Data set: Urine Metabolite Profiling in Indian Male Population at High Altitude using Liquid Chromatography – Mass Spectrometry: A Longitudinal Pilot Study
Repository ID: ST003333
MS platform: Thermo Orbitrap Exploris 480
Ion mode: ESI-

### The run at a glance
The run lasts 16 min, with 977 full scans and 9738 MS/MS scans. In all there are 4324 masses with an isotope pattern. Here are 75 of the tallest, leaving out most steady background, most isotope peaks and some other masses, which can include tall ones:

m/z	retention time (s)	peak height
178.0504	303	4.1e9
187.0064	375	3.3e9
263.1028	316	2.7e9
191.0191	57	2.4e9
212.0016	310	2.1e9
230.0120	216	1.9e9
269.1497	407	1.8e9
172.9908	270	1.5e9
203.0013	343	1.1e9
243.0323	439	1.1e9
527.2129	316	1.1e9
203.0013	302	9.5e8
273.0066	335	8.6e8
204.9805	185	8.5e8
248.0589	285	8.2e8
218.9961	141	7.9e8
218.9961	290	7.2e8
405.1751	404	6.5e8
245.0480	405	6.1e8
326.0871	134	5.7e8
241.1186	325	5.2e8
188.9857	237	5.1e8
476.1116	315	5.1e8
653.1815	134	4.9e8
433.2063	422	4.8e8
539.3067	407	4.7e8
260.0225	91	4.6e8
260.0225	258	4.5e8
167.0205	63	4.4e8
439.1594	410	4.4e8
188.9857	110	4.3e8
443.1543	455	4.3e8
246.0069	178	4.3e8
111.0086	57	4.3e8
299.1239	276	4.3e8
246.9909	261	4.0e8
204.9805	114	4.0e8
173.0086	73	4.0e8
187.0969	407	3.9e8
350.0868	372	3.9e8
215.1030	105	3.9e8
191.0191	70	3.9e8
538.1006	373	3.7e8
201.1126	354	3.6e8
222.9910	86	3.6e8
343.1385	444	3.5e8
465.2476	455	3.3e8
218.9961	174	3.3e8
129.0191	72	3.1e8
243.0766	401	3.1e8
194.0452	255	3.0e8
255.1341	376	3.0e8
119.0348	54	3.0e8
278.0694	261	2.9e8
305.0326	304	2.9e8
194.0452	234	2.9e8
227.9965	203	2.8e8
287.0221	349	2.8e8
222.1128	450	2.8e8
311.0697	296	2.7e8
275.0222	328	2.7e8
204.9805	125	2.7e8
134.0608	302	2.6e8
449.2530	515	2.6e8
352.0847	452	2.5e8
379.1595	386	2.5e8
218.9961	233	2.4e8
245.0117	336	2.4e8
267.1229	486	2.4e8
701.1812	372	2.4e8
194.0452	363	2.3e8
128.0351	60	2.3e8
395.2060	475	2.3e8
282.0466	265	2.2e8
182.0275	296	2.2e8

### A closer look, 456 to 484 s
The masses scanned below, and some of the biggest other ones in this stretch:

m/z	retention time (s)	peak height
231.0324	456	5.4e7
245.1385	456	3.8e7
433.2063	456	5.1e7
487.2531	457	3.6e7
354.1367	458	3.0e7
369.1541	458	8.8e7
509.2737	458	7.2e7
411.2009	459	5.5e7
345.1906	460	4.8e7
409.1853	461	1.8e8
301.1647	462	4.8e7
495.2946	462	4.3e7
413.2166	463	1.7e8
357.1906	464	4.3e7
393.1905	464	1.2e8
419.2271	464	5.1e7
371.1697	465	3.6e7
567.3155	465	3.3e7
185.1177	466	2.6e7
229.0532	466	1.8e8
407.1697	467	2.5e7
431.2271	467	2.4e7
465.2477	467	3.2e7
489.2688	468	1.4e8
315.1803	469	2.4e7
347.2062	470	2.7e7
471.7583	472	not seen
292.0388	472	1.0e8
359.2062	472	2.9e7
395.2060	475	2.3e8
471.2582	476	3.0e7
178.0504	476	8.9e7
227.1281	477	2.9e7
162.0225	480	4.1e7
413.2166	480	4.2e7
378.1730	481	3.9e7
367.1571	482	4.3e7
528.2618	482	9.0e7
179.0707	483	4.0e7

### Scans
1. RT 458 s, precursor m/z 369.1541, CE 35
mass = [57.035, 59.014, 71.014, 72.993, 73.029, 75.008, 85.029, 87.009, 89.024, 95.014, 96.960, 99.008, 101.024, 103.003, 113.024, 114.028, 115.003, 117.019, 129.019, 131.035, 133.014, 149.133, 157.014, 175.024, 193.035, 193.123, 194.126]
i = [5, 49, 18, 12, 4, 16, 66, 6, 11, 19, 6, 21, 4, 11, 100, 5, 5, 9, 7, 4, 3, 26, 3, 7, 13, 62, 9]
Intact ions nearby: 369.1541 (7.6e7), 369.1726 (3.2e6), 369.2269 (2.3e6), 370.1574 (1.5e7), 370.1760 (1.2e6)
Likely formula C18H26O8 ([M-H]-, ion C18H25O8-). (p = 0.99).
Annotated peaks: 57.035 C3H5O-; 59.014 C2H3O2-; 71.014 C3H3O2-; 72.993 C2HO3-; 75.008 C2H3O3-; 85.029 C4H5O2-; 87.009 C3H3O3-; 89.024 C3H5O3-; 95.014 C5H3O2-; 99.008 C4H3O3-; 101.024 C4H5O3-; 103.003 C3H3O4-; 113.024 C5H5O3-; 115.003 C4H3O4-; 117.019 C4H5O4-; 129.019 C5H5O4-; 149.133 C11H17-; 175.024 C6H7O6-; 193.035 C6H9O7-; 193.123 C12H17O2-

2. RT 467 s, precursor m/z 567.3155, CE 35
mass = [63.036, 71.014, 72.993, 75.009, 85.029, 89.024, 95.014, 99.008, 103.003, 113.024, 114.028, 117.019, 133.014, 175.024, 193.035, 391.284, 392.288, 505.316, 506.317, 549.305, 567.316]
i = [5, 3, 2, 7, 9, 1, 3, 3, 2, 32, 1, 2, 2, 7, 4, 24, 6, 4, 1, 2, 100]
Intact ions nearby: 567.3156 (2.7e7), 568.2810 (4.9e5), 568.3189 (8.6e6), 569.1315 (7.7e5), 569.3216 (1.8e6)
The ion is C30H47O10-. (p = 1.00).
Annotated peaks: 71.014 C3H3O2-; 72.993 C2HO3-; 75.009 C2H3O3-; 85.029 C4H5O2-; 95.014 C5H3O2-; 99.008 C4H3O3-; 103.003 C3H3O4-; 113.024 C5H5O3-; 117.019 C4H5O4-; 133.014 C4H5O5-; 175.024 C6H7O6-; 193.035 C6H9O7-; 391.284 C24H39O4-; 505.316 C29H45O7- (loss of CH2O3); 549.305 C30H45O9- (loss of H2O); 567.316 precursor

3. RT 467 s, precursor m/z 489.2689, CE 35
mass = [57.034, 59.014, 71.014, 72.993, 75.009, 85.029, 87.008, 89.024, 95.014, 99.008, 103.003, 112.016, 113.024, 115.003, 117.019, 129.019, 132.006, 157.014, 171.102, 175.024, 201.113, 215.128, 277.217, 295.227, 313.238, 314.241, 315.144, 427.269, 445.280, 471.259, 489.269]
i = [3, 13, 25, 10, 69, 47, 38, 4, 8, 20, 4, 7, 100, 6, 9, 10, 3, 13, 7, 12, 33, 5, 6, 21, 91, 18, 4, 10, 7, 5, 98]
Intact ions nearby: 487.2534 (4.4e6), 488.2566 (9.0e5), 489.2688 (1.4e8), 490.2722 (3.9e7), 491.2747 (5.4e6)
Likely formula C24H42O10 ([M-H]-, ion C24H41O10-). (p = 1.00).
Annotated peaks: 59.014 C2H3O2-; 71.014 C3H3O2-; 72.993 C2HO3-; 75.009 C2H3O3-; 85.029 C4H5O2-; 87.008 C3H3O3-; 95.014 C5H3O2-; 99.008 C4H3O3-; 113.024 C5H5O3-; 115.003 C4H3O4-; 117.019 C4H5O4-; 129.019 C5H5O4-; 157.014 C6H5O5-; 171.102 C9H15O3-; 175.024 C6H7O6-; 201.113 C10H17O4-; 215.128 C11H19O4-; 277.217 C18H29O2-; 295.227 C18H31O3-; 313.238 C18H33O4-; 427.269 C23H39O7- (loss of CH2O3); 445.280 C23H41O8- (loss of CO2); 471.259 C24H39O9- (loss of H2O); 489.269 precursor
Possible structures for C24H42O10 [M-H]- (probability): 9-Hydroxy-10-O-glucuronoside-12Z-octadecenoate, CCCCCC=CCC(OC1OC(C(=O)O)C(O)C(O)C1O)C(O)CCCCCCCC(=O)O: 0.11; 12-Hydroxy-13-O-glucuronoside-octadec-9Z-enoate, CCCCCC(O)C(CC=CCCCCCCCC(=O)O)OC1OC(C(=O)O)C(O)C(O)C1O: 0.08; 10-Hydroxy-octadec-12Z-enoate-9-glucuronide, CCCCCC=CCC(O)C(CCCCCCCC(=O)O)OC1OC(C(=O)O)C(O)C(O)C1O: 0.07; 12-O-Glucuronoside-13-hydroxyoctadec-9Z-enoate, CCCCCC(OC1OC(C(=O)O)C(O)C(O)C1O)C(O)CC=CCCCCCCCC(=O)O: 0.03; something else: 0.71

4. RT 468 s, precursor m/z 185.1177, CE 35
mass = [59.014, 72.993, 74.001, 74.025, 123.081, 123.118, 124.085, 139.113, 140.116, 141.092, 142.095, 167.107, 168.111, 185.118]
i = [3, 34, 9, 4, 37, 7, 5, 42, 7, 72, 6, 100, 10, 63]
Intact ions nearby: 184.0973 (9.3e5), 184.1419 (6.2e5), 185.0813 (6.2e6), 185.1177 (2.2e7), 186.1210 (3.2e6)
The ion is C10H17O3-. (p = 1.00).
Annotated peaks: 72.993 C2HO3-; 123.081 C8H11O- (loss of C2H6O2); 123.118 C9H15- (loss of CH2O3); 139.113 C9H15O- (loss of CH2O2); 141.092 C8H13O2- (loss of C2H4O); 167.107 C10H15O2- (loss of H2O); 185.118 precursor

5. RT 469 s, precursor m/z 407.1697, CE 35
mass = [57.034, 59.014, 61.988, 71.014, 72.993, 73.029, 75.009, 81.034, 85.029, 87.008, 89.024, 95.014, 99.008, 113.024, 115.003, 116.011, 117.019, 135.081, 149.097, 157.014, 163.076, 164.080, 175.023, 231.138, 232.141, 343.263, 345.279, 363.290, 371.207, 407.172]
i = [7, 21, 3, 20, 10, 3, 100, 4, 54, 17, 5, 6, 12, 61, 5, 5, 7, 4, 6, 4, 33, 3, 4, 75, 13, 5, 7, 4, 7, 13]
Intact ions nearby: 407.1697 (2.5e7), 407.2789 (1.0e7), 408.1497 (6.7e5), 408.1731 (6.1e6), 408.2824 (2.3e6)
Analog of 16-Glucuronide-estriol (CC12CCC3c4ccc(O)cc4CCC3C1CC(OC1OC(C(=O)O)C(O)C(O)C1O)C2O); mass difference -56.0262, -C3H4O. Ion C21H27O8-, neutral C21H28O8. The scaffold is a hypothesis.
Annotated peaks: 57.034 C3H5O-; 59.014 C2H3O2-; 71.014 C3H3O2-; 72.993 C2HO3-; 73.029 C3H5O2-; 75.009 C2H3O3-; 85.029 C4H5O2-; 87.008 C3H3O3-; 95.014 C5H3O2-; 99.008 C4H3O3-; 113.024 C5H5O3-; 115.003 C4H3O4-; 117.019 C4H5O4-; 157.014 C6H5O5-; 175.023 C6H7O6-; 231.138 C15H19O2-; 407.172 precursor

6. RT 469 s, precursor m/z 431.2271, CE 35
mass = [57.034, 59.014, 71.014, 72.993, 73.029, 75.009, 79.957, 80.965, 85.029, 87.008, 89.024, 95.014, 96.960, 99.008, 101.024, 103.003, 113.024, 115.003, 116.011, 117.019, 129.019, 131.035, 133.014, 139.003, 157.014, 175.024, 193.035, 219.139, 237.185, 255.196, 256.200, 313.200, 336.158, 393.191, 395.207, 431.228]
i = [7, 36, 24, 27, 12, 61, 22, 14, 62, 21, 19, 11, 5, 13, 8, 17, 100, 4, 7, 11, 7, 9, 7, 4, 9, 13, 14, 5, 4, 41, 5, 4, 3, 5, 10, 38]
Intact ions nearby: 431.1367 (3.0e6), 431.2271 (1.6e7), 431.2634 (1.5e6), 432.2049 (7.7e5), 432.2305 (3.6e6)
The ion is C21H35O9-. (p = 0.99).
Annotated peaks: 57.034 C3H5O-; 59.014 C2H3O2-; 71.014 C3H3O2-; 72.993 C2HO3-; 73.029 C3H5O2-; 75.009 C2H3O3-; 85.029 C4H5O2-; 87.008 C3H3O3-; 89.024 C3H5O3-; 95.014 C5H3O2-; 99.008 C4H3O3-; 101.024 C4H5O3-; 103.003 C3H3O4-; 113.024 C5H5O3-; 115.003 C4H3O4-; 117.019 C4H5O4-; 129.019 C5H5O4-; 131.035 C5H7O4-; 133.014 C4H5O5-; 157.014 C6H5O5-; 175.024 C6H7O6-; 193.035 C6H9O7-; 219.139 C14H19O2-; 237.185 C15H25O2-; 255.196 C15H27O3-; 395.207 C21H31O7- (loss of 2 H2O); 431.228 precursor

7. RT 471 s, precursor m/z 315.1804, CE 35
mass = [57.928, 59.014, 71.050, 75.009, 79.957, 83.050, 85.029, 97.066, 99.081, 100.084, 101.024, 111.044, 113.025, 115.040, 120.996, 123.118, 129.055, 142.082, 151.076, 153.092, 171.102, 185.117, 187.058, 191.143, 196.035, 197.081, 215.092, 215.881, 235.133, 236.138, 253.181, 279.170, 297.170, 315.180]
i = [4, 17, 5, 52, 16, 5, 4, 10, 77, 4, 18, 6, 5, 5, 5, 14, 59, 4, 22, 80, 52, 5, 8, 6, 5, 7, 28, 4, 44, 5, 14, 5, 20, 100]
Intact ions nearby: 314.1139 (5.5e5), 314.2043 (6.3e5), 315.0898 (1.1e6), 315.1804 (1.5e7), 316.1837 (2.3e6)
Likely formula C16H28O6 ([M-H]-, ion C16H27O6-). (p = 0.98).
Annotated peaks: 59.014 C2H3O2-; 71.050 C4H7O-; 75.009 C2H3O3-; 83.050 C5H7O-; 85.029 C4H5O2-; 97.066 C6H9O-; 99.081 C6H11O-; 101.024 C4H5O3-; 111.044 C6H7O2-; 113.025 C5H5O3-; 115.040 C5H7O3-; 123.118 C9H15-; 129.055 C6H9O3-; 151.076 C9H11O2-; 153.092 C9H13O2-; 171.102 C9H15O3-; 185.117 C10H17O3-; 191.143 C13H19O-; 197.081 C10H13O4-; 215.092 C10H15O5-; 235.133 C14H19O3-; 253.181 C15H25O3- (loss of CH2O3); 297.170 C16H25O5- (loss of H2O); 315.180 precursor

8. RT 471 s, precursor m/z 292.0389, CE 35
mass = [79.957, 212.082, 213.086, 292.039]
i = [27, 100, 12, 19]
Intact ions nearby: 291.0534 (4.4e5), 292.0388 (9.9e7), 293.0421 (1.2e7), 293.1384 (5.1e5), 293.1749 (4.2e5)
Likely formula C12H11N3O4S ([M-H]-, ion C12H10N3O4S-). (p = 1.00).
Annotated peaks: 212.082 C12H10N3O- (loss of SO3); 292.039 precursor

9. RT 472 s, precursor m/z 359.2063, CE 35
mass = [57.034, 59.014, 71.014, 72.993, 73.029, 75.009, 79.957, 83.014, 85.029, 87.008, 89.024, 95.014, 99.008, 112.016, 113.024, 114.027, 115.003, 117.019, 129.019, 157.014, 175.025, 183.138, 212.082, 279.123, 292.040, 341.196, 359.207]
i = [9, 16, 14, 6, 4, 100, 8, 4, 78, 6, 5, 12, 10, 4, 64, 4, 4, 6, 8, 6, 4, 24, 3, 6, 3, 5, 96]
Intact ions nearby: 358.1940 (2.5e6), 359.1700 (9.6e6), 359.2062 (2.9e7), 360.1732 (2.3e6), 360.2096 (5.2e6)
Likely formula C18H32O7 ([M-H]-, ion C18H31O7-). (p = 0.96).
Annotated peaks: 57.034 C3H5O-; 59.014 C2H3O2-; 71.014 C3H3O2-; 72.993 C2HO3-; 73.029 C3H5O2-; 75.009 C2H3O3-; 83.014 C4H3O2-; 85.029 C4H5O2-; 87.008 C3H3O3-; 89.024 C3H5O3-; 95.014 C5H3O2-; 99.008 C4H3O3-; 113.024 C5H5O3-; 117.019 C4H5O4-; 129.019 C5H5O4-; 157.014 C6H5O5-; 183.138 C11H19O2-; 279.123 C15H19O5-; 341.196 C18H29O6- (loss of H2O); 359.207 precursor

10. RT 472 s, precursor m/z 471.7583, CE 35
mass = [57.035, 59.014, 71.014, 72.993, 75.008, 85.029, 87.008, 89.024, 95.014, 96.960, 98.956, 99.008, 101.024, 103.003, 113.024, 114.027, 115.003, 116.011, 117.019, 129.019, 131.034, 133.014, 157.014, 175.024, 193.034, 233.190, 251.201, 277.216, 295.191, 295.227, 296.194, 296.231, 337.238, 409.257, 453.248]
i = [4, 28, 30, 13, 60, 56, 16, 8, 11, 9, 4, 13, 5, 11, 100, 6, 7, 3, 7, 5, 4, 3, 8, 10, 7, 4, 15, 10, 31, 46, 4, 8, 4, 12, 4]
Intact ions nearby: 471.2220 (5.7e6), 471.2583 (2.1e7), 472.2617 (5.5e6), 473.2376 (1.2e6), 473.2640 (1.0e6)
Fragments with one fitting formula: 157.014 C6H5O5-, 129.019 C5H5O4-, 117.019 C4H5O4-, 115.003 C4H3O4-, 113.024 C5H5O3-, 103.003 C3H3O4-, 101.024 C4H5O3-, 99.008 C4H3O3-, 95.014 C5H3O2-, 89.024 C3H5O3-, 87.008 C3H3O3-, 85.029 C4H5O2-, 75.008 C2H3O3-, 72.993 C2HO3-, 71.014 C3H3O2-, 59.014 C2H3O2-. Commonly read as 113.024 (hexuronic acid or hexose fragment), though other structures fit.

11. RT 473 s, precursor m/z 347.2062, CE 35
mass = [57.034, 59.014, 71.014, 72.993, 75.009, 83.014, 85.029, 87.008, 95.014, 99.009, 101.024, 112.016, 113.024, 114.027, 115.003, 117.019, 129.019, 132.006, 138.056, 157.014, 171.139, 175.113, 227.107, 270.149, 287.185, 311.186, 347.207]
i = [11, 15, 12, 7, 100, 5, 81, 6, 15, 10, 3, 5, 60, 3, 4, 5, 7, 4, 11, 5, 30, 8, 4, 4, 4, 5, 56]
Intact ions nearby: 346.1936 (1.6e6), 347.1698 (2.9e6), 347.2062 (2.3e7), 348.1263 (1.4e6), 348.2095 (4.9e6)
The ion is C17H31O7-. (p = 1.00).
Annotated peaks: 57.034 C3H5O-; 59.014 C2H3O2-; 71.014 C3H3O2-; 72.993 C2HO3-; 75.009 C2H3O3-; 83.014 C4H3O2-; 85.029 C4H5O2-; 87.008 C3H3O3-; 95.014 C5H3O2-; 99.009 C4H3O3-; 113.024 C5H5O3-; 115.003 C4H3O4-; 117.019 C4H5O4-; 129.019 C5H5O4-; 157.014 C6H5O5-; 171.139 C10H19O2-; 175.113 C12H15O-; 311.186 C17H27O5- (loss of 2 H2O); 347.207 precursor

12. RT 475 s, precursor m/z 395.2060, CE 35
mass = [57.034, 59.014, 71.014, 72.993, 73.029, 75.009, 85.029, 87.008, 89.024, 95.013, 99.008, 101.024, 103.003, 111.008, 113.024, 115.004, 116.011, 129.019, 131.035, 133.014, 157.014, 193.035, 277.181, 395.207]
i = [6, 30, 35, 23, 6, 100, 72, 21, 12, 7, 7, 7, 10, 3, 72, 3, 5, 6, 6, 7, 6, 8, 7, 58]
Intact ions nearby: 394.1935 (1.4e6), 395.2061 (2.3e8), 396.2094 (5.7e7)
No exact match. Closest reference: Androsterone glucuronide, CC12CCC3C(CCC4CC(OC5OC(C(=O)O)C(O)C(O)C5O)CCC43C)C1CCC2=O ([M-H]- 465.2494), shifted by -70.0419 (-C4H6O). Ion C21H31O7-, neutral C21H32O7. The formula is firmer than the structure.
Annotated peaks: 57.034 C3H5O-; 59.014 C2H3O2-; 71.014 C3H3O2-; 72.993 C2HO3-; 73.029 C3H5O2-; 75.009 C2H3O3-; 85.029 C4H5O2-; 87.008 C3H3O3-; 89.024 C3H5O3-; 95.013 C5H3O2-; 99.008 C4H3O3-; 101.024 C4H5O3-; 113.024 C5H5O3-; 115.004 C4H3O4-; 129.019 C5H5O4-; 157.014 C6H5O5-; 277.181 C17H25O3-; 395.207 precursor

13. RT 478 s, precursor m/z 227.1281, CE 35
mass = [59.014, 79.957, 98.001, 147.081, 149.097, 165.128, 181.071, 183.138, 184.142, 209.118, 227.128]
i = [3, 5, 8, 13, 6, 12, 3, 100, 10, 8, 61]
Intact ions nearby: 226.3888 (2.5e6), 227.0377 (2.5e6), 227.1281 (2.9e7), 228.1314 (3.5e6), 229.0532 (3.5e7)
Likely formula C12H20O4 ([M-H]-, ion C12H19O4-). (p = 1.00). Class: Fatty Acyls.
Annotated peaks: 147.081 C10H11O-; 149.097 C10H13O- (loss of C2H6O3); 165.128 C11H17O- (loss of CH2O3); 183.138 C11H19O2- (loss of CO2); 209.118 C12H17O3- (loss of H2O); 227.128 precursor

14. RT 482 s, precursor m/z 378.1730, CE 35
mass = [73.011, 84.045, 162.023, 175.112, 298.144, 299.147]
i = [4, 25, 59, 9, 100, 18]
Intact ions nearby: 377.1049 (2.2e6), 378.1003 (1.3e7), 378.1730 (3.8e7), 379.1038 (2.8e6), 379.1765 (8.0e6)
C20H28NO4S- fits the precursor's mass; [M-H]- of C20H29NO4S. Structure not assigned.
Annotated peaks: 73.011 C3H5S-; 84.045 C4H6NO-; 162.023 C5H8NO3S-; 175.112 C12H15O-; 298.144 C18H20NO3-

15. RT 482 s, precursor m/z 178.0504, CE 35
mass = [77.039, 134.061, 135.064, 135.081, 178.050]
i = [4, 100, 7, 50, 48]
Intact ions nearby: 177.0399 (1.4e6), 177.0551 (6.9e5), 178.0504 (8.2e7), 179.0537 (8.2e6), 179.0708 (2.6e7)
The ion is C9H8NO3-. (p = 0.98). Class: Benzene and substituted derivatives. A better scan would help confirm this.
Annotated peaks: 134.061 C8H8NO- (loss of CO2); 178.050 precursor

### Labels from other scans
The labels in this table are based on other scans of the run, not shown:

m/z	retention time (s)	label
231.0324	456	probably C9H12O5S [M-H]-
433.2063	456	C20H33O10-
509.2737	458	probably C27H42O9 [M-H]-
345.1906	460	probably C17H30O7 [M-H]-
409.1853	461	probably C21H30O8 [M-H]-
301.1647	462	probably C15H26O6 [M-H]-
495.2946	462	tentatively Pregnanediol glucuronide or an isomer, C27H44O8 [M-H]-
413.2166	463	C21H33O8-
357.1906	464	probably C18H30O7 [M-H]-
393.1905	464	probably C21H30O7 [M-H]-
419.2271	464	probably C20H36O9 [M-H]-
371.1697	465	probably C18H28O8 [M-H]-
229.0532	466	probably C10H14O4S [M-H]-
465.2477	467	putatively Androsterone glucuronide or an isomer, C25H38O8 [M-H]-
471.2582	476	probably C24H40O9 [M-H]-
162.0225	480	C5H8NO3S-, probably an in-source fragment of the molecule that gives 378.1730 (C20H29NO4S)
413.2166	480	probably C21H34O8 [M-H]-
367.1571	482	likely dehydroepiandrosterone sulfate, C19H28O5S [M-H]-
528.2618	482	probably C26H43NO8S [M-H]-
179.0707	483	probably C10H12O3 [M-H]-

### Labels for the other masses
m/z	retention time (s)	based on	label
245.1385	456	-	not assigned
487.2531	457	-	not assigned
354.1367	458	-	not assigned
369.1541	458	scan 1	probably C18H26O8 [M-H]-
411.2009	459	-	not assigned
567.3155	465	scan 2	C30H47O10-
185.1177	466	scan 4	C10H17O3-
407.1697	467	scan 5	C21H27O8-
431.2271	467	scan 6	C21H35O9-
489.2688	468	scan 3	probably C24H42O10 [M-H]-
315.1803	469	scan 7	probably C16H28O6 [M-H]-
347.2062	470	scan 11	C17H31O7-
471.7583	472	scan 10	not assigned
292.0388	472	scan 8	probably C12H11N3O4S [M-H]-
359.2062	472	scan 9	probably C18H32O7 [M-H]-
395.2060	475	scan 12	probably C21H32O7 [M-H]-
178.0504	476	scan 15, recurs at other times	probably C9H8NO3- (perhaps background, or a peak's tail)
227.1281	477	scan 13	probably C12H20O4 [M-H]-
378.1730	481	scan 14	probably C20H29NO4S [M-H]-

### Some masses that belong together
- At 481 s, 2 masses probably come from one molecule, C20H29NO4S: 378.1730 [M-H]- and 162.0225 fragment.